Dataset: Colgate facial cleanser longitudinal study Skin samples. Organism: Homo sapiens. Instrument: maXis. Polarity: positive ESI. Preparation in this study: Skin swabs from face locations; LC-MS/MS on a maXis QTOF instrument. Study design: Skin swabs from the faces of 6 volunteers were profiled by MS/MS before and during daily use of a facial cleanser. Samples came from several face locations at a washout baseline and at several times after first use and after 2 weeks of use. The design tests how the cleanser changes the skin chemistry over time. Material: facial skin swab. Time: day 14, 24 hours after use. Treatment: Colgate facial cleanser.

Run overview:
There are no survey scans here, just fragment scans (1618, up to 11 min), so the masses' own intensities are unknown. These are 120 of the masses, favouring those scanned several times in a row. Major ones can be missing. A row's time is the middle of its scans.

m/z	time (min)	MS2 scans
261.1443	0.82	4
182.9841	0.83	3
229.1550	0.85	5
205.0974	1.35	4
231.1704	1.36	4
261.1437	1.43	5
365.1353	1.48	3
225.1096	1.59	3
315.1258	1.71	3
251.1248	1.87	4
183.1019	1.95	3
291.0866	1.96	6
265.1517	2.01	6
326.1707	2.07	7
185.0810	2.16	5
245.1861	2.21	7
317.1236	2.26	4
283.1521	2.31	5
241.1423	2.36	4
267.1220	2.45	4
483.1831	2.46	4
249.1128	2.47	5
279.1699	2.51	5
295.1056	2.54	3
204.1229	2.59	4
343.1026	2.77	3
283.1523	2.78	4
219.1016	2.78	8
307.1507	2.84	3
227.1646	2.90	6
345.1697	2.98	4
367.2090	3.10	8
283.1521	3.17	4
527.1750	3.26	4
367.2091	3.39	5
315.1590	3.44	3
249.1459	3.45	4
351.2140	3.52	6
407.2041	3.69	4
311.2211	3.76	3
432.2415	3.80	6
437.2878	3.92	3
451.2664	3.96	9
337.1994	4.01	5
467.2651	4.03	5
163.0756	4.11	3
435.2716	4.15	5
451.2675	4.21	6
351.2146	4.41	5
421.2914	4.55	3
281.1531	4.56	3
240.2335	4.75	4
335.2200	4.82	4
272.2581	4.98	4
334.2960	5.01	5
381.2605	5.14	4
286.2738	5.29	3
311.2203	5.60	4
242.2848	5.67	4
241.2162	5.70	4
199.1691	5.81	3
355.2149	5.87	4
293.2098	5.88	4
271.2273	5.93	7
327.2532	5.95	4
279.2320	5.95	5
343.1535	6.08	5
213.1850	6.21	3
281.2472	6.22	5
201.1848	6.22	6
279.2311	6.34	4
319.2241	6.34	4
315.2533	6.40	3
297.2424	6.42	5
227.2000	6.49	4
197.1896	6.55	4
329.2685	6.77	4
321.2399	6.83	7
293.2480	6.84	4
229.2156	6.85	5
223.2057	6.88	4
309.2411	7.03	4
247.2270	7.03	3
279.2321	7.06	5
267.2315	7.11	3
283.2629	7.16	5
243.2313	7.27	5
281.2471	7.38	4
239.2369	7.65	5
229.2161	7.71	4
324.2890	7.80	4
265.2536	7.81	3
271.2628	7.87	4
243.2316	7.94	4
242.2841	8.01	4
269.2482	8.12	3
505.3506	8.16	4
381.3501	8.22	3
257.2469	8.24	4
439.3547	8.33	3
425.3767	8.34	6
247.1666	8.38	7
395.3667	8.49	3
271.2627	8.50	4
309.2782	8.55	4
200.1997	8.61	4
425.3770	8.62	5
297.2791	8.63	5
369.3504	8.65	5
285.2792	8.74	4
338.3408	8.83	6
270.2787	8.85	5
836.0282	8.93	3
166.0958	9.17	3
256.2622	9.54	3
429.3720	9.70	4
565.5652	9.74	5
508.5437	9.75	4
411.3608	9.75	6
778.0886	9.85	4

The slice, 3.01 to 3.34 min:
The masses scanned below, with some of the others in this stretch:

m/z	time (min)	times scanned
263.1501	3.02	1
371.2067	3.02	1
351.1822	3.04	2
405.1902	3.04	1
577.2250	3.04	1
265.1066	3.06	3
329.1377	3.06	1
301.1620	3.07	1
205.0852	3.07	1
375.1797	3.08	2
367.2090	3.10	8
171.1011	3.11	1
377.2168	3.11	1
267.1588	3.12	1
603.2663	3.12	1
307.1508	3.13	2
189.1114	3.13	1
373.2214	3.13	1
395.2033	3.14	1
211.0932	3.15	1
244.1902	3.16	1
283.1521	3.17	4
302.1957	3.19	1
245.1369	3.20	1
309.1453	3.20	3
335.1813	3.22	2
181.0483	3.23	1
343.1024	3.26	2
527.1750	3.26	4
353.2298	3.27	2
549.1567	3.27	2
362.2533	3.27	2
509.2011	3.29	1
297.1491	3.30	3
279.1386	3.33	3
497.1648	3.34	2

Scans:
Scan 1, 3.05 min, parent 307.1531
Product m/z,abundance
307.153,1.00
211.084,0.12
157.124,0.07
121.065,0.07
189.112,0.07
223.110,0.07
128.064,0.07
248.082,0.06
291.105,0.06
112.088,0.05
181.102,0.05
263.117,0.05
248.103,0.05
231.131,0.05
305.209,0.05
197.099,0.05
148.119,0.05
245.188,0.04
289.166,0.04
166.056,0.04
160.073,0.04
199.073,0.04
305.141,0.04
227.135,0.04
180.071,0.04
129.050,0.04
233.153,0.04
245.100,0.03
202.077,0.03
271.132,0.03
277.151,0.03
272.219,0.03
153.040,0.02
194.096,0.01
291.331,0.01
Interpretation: Best ion formula, uncertain: C17H23O5+. A better scan would help confirm this.

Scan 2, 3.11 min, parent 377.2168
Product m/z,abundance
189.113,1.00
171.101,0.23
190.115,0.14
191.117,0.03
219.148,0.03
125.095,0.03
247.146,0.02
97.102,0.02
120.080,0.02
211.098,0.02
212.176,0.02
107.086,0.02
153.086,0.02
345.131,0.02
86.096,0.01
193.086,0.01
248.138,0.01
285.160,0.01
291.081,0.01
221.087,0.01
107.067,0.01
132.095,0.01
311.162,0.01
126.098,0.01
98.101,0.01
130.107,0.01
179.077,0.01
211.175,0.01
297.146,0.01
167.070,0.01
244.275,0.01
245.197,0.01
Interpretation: Composition C18H33O8+; not identified further. Likely class: Fatty Acyls.
Peak assignments:
171.101 C9H15O3+
189.113 C9H17O4+ (C9H16O4 lost)

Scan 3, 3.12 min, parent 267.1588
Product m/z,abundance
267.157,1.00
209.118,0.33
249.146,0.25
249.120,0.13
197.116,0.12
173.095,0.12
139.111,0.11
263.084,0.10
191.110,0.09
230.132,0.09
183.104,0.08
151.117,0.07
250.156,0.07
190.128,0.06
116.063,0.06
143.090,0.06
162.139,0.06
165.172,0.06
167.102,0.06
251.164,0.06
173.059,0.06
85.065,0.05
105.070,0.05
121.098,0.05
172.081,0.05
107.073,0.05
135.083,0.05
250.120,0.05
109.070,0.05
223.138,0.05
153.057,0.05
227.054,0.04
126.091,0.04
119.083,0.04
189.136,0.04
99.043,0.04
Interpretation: C15H23O4+; most likely C15H22O4 as [M+H]+. No structure assigned.

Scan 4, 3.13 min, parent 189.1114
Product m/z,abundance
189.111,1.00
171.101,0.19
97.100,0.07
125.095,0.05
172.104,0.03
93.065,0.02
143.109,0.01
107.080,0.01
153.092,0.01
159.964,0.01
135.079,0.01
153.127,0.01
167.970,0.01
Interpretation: Level 2: Azelaic acid | C9H16O4 | [M+H]+ | O=C(O)CCCCCCCC(=O)O.
Peak assignments:
97.100 C7H13+ (C2H4O4 lost)
125.095 C8H13O+ (CH2O2 + H2O lost)
135.079 C9H11O+ (3 H2O lost)
171.101 C9H15O3+ (H2O lost)
189.111 C9H17O4+ precursor

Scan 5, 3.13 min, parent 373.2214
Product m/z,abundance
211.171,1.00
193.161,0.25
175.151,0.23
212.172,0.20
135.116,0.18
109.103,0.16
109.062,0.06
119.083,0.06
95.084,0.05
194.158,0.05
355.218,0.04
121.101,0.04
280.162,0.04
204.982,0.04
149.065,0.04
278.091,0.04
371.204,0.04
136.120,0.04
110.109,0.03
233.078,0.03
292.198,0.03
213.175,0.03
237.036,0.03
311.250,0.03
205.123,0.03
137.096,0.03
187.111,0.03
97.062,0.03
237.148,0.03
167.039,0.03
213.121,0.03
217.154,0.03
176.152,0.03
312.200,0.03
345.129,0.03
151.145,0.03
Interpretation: Composition C19H33O7+; not identified further. A better scan would help confirm this.

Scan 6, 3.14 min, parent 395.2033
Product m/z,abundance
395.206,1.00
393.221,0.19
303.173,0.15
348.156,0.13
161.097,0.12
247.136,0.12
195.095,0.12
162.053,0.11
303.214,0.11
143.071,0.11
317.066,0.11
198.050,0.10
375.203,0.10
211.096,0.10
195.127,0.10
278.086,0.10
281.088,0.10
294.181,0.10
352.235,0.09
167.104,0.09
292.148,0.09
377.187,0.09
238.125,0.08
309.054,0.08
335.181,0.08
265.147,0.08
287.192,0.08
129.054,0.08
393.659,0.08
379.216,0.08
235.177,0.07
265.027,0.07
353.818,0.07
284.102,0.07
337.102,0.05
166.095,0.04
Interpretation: Composition C19H32NaO7+; not identified further. Another ion of the same compound would help confirm this.

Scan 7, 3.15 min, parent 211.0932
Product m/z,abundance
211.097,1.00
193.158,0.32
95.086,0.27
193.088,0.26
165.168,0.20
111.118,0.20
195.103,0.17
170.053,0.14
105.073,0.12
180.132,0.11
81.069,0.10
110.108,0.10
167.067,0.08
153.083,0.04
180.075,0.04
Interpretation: Elutes with scan 4, and the two masses fit one molecule, C9H16O4, as [M+H]+ there and [M+Na]+ here. Without that clue: Small ions: 95.086 C7H11+, 81.069 C6H9+.

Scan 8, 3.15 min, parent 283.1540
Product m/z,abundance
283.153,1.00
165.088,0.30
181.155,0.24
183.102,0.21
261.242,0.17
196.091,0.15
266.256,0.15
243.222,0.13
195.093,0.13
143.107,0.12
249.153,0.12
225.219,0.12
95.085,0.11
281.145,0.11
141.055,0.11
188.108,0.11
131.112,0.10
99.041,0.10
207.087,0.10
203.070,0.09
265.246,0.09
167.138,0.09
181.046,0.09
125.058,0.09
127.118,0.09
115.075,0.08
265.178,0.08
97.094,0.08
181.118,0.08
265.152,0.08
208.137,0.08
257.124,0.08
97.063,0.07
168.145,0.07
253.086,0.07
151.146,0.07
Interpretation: Best ion formula, uncertain: C15H23O5+. A better scan would help confirm this.

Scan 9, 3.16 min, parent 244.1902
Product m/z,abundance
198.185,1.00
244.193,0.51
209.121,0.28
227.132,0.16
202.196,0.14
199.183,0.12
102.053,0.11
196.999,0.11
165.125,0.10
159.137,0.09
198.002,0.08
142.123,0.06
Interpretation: Formula candidates: C13H26NO3+ 0.79. The first would be C13H25NO3 as [M+H]+. Assuming C13H26NO3+: fragments: 198.185 C12H24NO+, 159.137 C9H19O2+, 142.123 C8H16NO+. Mass differences fit CH2O2 to 198.185.

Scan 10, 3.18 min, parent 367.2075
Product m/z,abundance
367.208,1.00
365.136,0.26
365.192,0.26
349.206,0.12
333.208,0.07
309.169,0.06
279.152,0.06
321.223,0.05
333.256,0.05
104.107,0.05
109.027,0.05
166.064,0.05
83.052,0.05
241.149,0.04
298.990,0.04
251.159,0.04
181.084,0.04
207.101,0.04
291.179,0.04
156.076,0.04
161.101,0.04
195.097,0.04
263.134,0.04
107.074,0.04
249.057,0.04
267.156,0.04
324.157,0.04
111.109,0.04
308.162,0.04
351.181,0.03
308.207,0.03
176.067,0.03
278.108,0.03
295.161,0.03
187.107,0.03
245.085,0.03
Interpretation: Best ion formula, uncertain: C18H32NaO6+. A better scan would help confirm this.

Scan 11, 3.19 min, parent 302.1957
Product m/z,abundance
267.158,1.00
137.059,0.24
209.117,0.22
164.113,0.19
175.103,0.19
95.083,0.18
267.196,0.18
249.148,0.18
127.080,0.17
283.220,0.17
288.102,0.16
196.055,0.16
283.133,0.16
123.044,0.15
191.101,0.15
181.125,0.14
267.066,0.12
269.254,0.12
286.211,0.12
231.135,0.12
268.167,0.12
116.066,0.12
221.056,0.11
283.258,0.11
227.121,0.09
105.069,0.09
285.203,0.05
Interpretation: Composition C15H28NO5+; not identified further. Some main peaks are unassigned, so the spectrum may be mixed.

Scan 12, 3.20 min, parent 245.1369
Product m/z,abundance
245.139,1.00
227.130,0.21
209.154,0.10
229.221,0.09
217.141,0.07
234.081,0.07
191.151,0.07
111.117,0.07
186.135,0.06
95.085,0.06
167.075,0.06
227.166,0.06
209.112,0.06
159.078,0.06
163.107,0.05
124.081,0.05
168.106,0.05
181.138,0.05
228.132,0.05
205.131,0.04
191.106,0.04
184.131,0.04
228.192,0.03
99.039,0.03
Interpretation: Best ion formula, uncertain: C12H21O5+. A better scan would help confirm this.

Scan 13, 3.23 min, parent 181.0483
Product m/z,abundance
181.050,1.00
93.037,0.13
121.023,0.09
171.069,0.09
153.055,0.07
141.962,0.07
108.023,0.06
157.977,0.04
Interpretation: Best ion formula, uncertain: C9H9O4+. A better scan would help confirm this.

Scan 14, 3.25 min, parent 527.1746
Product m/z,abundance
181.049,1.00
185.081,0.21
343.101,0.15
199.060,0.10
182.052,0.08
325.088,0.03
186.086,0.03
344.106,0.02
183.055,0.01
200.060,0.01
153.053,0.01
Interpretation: [M+H]+ of C24H30O13; a weak lead is COc1cc(C(=O)OCC2OC(Oc3cc(OC)c(OC)c(OC)c3)C(O)C(O)C2O)cc(OC)c1O or something close to it.
Peak assignments:
181.049 C9H9O4+
185.081 C9H13O4+
199.060 C9H11O5+
343.101 C15H19O9+ (C9H12O4 lost)
Structure candidates for C24H30O13 [M+H]+, most likely first:
0.12 COc1cc(C(=O)OCC2OC(Oc3cc(OC)c(OC)c(OC)c3)C(O)C(O)C2O)cc(OC)c1O
0.04 COc1cc(OC)c(OC2OC(COC(=O)c3cc(OC)c(O)c(OC)c3)C(O)C(O)C2O)c(OC)c1 (in silico)
0.84 none of these

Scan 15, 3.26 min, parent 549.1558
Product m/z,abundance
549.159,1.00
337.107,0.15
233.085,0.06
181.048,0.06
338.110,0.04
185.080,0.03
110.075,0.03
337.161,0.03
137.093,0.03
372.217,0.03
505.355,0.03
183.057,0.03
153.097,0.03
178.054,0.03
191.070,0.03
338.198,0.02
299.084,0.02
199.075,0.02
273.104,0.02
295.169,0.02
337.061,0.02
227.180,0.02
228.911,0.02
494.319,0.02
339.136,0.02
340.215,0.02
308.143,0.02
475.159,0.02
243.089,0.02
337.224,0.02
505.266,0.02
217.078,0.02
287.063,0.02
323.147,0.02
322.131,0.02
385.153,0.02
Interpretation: Appears at about the same time as scan 14, and together they fit one molecule, C24H30O13, as [M+H]+ there and [M+Na]+ here. The ion is then C24H30NaO13+.

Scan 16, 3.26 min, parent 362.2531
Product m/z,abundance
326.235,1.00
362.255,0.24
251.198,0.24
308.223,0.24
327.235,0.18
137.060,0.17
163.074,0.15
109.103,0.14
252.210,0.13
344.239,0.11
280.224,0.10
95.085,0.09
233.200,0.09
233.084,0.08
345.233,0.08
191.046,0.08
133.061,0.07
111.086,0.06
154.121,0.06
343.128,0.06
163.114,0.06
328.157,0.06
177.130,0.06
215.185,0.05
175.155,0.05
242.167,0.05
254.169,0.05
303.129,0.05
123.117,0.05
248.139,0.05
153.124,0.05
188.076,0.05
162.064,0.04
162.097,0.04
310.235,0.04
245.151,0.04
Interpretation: Best ion formula, uncertain: C18H36NO6+.

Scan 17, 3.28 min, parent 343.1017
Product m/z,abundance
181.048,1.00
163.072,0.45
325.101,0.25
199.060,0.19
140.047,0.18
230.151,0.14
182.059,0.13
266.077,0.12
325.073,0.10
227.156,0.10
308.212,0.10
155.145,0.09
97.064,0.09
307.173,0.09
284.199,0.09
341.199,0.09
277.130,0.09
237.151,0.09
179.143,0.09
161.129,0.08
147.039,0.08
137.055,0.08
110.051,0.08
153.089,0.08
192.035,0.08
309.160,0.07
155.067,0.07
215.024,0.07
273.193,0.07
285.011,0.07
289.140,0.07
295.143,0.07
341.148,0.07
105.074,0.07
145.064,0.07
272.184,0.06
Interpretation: Best ion formula, uncertain: C15H19O9+.
Peak assignments:
97.064 C6H9O+
140.047 C7H8O3+•
145.064 C10H9O+ (C5H10O8 lost)
181.048 C9H9O4+ (C6H10O5 lost)
199.060 C9H11O5+ (C6H8O4 lost)
266.077 C13H14O6+•

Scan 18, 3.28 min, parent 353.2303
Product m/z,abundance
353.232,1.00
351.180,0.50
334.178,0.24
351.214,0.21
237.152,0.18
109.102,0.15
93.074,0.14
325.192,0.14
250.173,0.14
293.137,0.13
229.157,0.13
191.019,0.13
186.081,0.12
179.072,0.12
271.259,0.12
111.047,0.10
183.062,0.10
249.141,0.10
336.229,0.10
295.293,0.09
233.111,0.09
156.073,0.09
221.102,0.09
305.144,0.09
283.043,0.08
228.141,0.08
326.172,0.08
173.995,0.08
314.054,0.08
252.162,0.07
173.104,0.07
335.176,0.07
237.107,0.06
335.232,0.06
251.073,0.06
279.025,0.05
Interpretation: Best ion formula, uncertain: C20H33O5+. A better scan would help confirm this.

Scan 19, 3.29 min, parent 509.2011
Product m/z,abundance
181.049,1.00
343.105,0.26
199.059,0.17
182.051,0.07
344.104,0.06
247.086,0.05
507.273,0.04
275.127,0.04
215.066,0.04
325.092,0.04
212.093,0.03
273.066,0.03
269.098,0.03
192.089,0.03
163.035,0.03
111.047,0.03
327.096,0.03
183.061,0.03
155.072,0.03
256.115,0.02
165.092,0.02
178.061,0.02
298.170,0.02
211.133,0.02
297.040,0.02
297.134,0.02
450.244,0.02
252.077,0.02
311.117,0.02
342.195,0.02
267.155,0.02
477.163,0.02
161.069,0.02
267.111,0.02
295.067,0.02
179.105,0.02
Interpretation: Best ion formula, uncertain: C25H33O11+. A better scan would help confirm this.
Peak assignments:
181.049 C9H9O4+
199.059 C9H11O5+

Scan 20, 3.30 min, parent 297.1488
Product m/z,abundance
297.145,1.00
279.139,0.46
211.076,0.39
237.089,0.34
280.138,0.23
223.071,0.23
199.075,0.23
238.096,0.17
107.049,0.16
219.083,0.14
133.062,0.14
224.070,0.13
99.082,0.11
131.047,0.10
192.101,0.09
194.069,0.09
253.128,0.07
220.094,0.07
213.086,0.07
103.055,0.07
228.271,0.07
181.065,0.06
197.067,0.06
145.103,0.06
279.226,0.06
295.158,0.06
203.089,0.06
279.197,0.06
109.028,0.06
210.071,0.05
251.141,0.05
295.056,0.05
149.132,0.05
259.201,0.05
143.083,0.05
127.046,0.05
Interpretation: Small ions: 149.132 C11H17+, 107.049 C7H7O+.

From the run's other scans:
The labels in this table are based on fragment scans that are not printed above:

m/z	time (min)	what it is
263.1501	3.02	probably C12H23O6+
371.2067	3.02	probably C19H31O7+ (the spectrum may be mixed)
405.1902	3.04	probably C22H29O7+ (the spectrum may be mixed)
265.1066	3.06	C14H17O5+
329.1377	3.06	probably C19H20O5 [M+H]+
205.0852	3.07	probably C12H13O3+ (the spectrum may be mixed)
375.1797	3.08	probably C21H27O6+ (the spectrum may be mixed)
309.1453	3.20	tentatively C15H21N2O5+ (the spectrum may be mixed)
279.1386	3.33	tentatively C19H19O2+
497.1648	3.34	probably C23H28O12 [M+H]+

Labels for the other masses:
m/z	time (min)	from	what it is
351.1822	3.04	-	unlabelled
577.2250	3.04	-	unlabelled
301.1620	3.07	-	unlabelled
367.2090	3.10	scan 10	tentatively C18H32NaO6+
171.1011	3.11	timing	probably [M+H-H2O]+ of the molecule that gives 189.1114 (putatively Azelaic acid)
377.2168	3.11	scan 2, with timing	probably [2M+H]+ of the molecule that gives 189.1114 (putatively Azelaic acid)
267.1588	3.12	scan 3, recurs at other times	probably C15H22O4 [M+H]+ (perhaps background, or a peak's tail)
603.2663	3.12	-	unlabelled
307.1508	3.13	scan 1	tentatively C17H23O5+
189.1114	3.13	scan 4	putatively Azelaic acid, C9H16O4 [M+H]+
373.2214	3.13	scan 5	probably C19H33O7+
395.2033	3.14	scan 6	probably C19H32NaO7+
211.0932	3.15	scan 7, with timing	probably [M+Na]+ of the molecule that gives 189.1114 (putatively Azelaic acid)
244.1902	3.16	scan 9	unlabelled
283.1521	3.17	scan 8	tentatively C15H23O5+
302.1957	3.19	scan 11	probably C15H28NO5+ (the spectrum may be mixed)
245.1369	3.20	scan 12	tentatively C12H21O5+
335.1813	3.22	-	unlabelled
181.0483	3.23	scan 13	tentatively C9H9O4+
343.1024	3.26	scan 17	tentatively C15H19O9+
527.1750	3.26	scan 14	tentatively COc1cc(C(=O)OCC2OC(Oc3cc(OC)c(OC)c(OC)c3)C(O)C(O)C2O)cc(OC)c1O or an isomer, C24H30O13 [M+H]+
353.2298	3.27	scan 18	tentatively C20H33O5+
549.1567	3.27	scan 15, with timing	probably [M+Na]+ of the molecule that gives 527.1750 (C24H30O13)
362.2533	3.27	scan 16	tentatively C18H36NO6+
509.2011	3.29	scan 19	tentatively C25H33O11+
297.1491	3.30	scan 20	unlabelled

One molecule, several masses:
- At 3.13 min, 4 masses probably come from one molecule, putatively Azelaic acid (C9H16O4): 189.1114 [M+H]+, 211.0932 [M+Na]+, 171.1011 [M+H-H2O]+ and 377.2168 [2M+H]+.
- At 3.26 min, 2 masses probably come from one molecule, tentatively COc1cc(C(=O)OCC2OC(Oc3cc(OC)c(OC)c(OC)c3)C(O)C(O)C2O)cc(OC)c1O or an isomer (C24H30O13): 527.1750 [M+H]+ and 549.1567 [M+Na]+.